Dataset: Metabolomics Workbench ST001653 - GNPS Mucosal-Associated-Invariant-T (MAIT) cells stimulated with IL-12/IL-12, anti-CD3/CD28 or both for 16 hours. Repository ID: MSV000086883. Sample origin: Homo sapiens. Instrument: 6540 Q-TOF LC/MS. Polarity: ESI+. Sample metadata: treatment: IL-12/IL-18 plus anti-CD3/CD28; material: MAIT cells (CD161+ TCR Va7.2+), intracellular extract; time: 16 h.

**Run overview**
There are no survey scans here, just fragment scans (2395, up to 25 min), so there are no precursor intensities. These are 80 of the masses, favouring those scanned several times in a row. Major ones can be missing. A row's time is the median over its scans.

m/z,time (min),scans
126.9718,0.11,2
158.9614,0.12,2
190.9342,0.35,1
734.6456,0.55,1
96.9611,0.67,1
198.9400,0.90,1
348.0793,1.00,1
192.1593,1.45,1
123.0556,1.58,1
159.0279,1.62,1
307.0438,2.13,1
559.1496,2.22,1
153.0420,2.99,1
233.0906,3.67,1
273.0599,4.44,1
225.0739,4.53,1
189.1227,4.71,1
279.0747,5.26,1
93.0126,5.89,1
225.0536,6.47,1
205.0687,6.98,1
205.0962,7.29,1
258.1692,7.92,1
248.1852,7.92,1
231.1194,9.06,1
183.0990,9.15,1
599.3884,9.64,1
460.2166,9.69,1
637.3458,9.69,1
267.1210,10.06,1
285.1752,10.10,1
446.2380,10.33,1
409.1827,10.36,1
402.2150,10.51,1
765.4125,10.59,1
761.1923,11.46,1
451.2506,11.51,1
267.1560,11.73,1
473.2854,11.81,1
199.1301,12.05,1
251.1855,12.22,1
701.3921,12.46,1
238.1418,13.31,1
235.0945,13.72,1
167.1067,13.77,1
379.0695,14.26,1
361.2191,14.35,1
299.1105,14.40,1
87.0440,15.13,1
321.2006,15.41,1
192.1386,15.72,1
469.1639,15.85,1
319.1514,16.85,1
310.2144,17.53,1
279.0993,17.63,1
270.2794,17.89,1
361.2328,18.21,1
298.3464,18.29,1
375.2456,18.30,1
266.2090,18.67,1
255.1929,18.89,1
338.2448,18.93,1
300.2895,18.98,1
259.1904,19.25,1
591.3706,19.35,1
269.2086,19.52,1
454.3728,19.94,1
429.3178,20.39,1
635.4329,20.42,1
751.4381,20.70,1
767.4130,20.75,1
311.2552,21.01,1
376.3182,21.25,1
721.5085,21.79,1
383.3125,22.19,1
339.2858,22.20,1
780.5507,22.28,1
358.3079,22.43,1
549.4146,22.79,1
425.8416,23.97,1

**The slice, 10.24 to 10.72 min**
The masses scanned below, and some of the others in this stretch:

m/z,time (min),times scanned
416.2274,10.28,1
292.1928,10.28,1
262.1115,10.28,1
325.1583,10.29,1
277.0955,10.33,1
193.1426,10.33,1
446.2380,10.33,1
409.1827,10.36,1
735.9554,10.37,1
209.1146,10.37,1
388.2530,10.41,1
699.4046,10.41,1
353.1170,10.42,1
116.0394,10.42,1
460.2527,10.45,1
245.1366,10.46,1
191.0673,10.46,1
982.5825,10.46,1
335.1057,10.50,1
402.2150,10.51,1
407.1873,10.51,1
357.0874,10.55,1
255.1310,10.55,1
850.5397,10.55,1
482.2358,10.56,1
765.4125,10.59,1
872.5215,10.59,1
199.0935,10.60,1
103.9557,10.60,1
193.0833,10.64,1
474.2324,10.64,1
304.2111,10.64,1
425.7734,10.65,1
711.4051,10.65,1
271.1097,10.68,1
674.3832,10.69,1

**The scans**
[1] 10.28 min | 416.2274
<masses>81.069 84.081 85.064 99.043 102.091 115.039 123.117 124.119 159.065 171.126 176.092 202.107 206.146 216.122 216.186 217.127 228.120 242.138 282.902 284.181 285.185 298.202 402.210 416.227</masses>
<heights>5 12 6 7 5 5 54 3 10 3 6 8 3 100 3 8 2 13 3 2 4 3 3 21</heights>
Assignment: Ion C20H34NO8+, likely [M+H]+ of C20H33NO8; structure open. Confidence 0.94.
Chance of each structure for C20H33NO8 [M+H]+: COC(=O)CCC(=O)OCCN1C(C)(C)CC(OC(=O)CCC(=O)O)CC1(C)C (in silico) (0.17); something else (0.83)
Annotated peaks: m/z 416.227 C20H34NO8+ precursor; m/z 285.185 C19H25O2+; m/z 242.138 C12H20NO4+; m/z 216.122 C10H18NO4+; m/z 202.107 C9H16NO4+; m/z 176.092 C7H14NO4+; m/z 159.065 C7H11O4+; m/z 123.117 C9H15+; m/z 115.039 C5H7O3+; m/z 102.091 C5H12NO+; m/z 99.043 C5H7O2+; m/z 85.064 C5H9O+; m/z 84.081 C5H10N+; m/z 81.069 C6H9+

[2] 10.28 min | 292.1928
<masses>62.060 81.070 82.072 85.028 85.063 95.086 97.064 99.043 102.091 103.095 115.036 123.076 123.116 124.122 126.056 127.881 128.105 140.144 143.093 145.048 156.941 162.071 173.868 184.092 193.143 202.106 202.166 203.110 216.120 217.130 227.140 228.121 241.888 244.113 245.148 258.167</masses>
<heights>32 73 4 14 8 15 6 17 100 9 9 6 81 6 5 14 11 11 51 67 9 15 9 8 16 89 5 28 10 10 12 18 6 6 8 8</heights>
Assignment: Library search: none. No formula scored well. Low-mass fragments fit 140.144 C9H18N+, 85.028 C4H5O2+, 81.070 C6H9+, 62.060 C2H8NO+.

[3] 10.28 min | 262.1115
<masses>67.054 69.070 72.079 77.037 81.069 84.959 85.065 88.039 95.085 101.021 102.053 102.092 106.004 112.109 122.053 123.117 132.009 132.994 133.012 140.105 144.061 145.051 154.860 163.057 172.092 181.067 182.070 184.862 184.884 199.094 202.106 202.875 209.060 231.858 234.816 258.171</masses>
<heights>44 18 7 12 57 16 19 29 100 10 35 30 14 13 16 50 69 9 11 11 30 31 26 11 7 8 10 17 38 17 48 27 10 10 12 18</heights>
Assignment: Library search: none. No formula scored well. Low-mass fragments fit 123.117 C9H15+, 95.085 C7H11+, 88.039 C3H6NO2+, 85.065 C5H9O+, 81.069 C6H9+, 69.070 C5H9+, 67.054 C5H7+.

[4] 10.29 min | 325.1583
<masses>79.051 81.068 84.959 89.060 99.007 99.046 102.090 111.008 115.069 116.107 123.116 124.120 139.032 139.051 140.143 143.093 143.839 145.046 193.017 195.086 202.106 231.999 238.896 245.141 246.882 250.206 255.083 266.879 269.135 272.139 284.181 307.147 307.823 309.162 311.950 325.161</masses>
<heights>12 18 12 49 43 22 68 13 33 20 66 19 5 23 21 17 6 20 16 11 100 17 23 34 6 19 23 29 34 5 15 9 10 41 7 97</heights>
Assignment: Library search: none. No formula scored well. Low-mass fragments fit 140.143 C9H18N+, 123.116 C9H15+, 111.008 C5H3O3+, 99.007 C4H3O3+, 89.060 C4H9O2+. Often a marker: 89.060 (polyethylene glycol unit); isomers are possible.

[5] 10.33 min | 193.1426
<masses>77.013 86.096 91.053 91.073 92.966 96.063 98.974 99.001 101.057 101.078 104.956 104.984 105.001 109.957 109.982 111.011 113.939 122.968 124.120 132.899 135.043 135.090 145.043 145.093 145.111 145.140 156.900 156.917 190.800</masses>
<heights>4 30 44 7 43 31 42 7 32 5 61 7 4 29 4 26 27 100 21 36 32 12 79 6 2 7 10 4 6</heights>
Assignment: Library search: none. No formula scored well. Low-mass fragments fit 86.096 C5H12N+. Often a marker: 86.096 (leucine or isoleucine immonium); isomers are possible.

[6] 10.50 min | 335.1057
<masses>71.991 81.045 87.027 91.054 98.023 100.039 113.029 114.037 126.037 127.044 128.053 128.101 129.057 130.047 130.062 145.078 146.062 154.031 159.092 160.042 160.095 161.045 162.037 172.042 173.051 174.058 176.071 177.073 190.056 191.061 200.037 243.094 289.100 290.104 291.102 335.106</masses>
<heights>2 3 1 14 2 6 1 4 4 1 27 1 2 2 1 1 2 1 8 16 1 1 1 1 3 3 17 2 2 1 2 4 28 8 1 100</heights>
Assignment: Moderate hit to Penicillin G, CC1(C)SC2C(NC(=O)Cc3ccccc3)C(=O)N2C1C(=O)O; C16H18N2O4S as [M+H]+. The formula is firmer than the structure.
Annotated peaks: m/z 335.106 C16H19N2O4S+ precursor; m/z 289.100 C15H17N2O2S+ (CH2O2 lost); m/z 176.071 C10H10NO2+; m/z 160.042 C6H10NO2S+; m/z 159.092 C10H11N2+; m/z 128.053 C6H10NS+; m/z 114.037 C5H8NS+; m/z 91.054 C7H7+; m/z 81.045 C4H5N2+

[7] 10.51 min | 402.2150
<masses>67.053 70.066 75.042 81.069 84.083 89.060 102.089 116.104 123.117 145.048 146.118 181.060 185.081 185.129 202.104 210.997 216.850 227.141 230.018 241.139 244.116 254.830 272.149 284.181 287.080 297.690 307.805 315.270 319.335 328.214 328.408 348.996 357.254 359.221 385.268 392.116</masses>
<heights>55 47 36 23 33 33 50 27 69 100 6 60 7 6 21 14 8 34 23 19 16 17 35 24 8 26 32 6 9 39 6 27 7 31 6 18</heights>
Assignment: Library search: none. No formula scored well. Neutral losses: C2H2O3 to 328.214. Low-mass fragments fit 146.118 C7H16NO2+, 123.117 C9H15+, 89.060 C4H9O2+. Often a marker: 89.060 (polyethylene glycol unit); isomers are possible.

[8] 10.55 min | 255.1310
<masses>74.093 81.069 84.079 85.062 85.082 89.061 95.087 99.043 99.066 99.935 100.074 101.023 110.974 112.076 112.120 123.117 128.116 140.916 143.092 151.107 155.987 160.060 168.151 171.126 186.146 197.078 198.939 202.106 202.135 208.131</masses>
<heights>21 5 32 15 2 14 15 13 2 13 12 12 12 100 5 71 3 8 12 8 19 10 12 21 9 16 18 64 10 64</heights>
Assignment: Tentative composition C10H20N2NaO4+.

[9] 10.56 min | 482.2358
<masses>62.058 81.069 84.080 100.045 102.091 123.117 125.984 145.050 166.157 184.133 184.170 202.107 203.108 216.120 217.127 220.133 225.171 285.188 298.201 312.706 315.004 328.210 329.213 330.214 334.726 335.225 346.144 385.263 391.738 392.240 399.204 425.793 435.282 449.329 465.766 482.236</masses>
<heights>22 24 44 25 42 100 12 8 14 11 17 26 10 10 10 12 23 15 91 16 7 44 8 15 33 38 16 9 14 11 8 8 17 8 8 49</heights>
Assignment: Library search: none. No formula scored well. Low-mass fragments fit 123.117 C9H15+, 84.080 C5H10N+, 81.069 C6H9+. Often a marker: 84.080 (lysine or pipecolate immonium); isomers are possible.

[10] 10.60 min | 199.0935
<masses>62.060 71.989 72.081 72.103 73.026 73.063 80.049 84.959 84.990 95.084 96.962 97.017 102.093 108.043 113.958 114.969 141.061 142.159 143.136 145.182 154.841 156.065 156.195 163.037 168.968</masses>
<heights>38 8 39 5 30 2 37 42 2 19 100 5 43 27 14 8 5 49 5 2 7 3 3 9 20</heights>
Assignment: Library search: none. No formula scored well. Low-mass fragments fit 80.049 C5H6N+, 62.060 C2H8NO+.

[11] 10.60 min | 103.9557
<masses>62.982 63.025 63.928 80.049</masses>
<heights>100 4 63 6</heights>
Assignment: Reads as inorganic or metal-containing ion. Confidence 0.65.

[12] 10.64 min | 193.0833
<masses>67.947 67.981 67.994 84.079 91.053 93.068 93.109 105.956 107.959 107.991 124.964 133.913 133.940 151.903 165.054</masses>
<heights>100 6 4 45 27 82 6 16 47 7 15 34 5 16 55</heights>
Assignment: Tentative composition C9H14NaO3+. Another ion of the same compound would help confirm this. Some main peaks are unassigned, so the spectrum may be mixed.

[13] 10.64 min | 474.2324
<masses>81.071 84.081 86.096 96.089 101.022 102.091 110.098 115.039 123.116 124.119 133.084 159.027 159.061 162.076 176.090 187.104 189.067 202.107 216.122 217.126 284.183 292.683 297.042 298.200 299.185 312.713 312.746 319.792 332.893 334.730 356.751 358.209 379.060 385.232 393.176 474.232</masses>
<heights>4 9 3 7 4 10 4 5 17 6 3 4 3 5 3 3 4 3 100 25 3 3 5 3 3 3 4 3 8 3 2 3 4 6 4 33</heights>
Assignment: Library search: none. No formula scored well. Low-mass fragments fit 123.116 C9H15+, 84.081 C5H10N+.

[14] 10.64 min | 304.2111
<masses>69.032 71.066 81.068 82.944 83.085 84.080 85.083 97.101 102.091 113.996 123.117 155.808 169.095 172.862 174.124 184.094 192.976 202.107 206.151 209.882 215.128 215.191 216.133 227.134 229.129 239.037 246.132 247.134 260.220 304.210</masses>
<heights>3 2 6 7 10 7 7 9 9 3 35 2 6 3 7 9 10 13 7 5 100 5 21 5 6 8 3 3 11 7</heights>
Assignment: Ion C15H30NO5+, likely [M]+ of C15H30NO5; structure open. This scan alone may not settle the call. Confidence 0.74.
Chance of each structure for C15H30NO5 [M]+: C[N+](C)(CCO)CCOC(=O)CCCCCCCC(=O)O (in silico) (0.13); something else (0.87)
Annotated peaks: m/z 304.210 C15H30NO5+ precursor; m/z 215.128 C11H19O4+ (C4H11NO lost); m/z 202.107 C9H16NO4+; m/z 123.117 C9H15+; m/z 102.091 C5H12NO+; m/z 97.101 C7H13+; m/z 83.085 C6H11+

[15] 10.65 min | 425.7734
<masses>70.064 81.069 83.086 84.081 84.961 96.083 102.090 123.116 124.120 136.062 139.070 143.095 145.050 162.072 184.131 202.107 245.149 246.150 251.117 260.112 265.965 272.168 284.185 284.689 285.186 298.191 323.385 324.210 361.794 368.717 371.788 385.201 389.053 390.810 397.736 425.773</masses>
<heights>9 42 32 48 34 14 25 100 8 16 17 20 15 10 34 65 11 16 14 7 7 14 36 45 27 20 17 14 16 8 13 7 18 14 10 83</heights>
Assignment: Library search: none. No formula scored well. Low-mass fragments fit 123.116 C9H15+, 84.081 C5H10N+, 83.086 C6H11+, 81.069 C6H9+, 70.064 C4H8N+. Often a marker: 84.081 (lysine or pipecolate immonium); isomers are possible.

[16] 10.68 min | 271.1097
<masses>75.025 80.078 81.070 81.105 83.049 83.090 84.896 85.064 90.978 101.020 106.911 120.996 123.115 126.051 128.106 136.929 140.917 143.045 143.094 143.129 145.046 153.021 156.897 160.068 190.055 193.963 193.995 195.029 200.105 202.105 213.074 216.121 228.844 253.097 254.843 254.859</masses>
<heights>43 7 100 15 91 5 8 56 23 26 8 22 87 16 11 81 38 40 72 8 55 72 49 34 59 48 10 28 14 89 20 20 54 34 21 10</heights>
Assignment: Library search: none. No formula scored well. Low-mass fragments fit 143.045 C5H7N2O3+, 81.070 C6H9+.

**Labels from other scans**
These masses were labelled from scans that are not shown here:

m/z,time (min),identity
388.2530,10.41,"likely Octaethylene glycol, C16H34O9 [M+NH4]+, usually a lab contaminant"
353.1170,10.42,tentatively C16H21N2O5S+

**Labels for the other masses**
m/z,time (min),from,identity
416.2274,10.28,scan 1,probably C20H33NO8 [M+H]+
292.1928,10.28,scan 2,unassigned
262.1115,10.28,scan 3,unassigned
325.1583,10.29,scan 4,unassigned
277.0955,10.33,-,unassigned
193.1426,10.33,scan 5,unassigned
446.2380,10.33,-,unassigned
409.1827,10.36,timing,"probably [M+K]+ of the molecule that gives 388.2530 (likely Octaethylene glycol), usually a lab contaminant"
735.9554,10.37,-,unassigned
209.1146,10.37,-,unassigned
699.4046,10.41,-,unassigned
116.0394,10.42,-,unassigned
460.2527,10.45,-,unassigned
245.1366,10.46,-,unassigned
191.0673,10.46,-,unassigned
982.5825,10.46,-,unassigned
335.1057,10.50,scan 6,"tentatively Penicillin G or an isomer, C16H18N2O4S [M+H]+"
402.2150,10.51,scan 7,unassigned
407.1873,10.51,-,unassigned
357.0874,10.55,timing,probably [M+Na]+ of the molecule that gives 335.1057 (tentatively Penicillin G or an isomer)
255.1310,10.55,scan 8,tentatively C10H20N2NaO4+
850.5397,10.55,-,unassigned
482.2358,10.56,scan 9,unassigned
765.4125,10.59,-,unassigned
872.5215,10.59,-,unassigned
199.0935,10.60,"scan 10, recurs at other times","unassigned (perhaps background, or a peak's tail)"
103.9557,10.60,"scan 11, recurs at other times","probably an inorganic or metal-containing ion (perhaps background, or a peak's tail)"
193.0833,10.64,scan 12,tentatively C9H14NaO3+ (the spectrum may be mixed)
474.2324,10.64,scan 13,unassigned
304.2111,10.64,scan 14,probably C15H30NO5 [M]+
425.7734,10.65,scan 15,unassigned
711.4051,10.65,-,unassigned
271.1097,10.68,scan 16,unassigned
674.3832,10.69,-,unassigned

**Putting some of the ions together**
- At 10.41 min, 2 masses probably come from one molecule, likely Octaethylene glycol (C16H34O9), usually a lab contaminant: 388.2530 [M+NH4]+ and 409.1827 [M+K]+.
- At 10.50 min, 2 masses probably come from one molecule, tentatively Penicillin G or an isomer (C16H18N2O4S): 335.1057 [M+H]+ and 357.0874 [M+Na]+.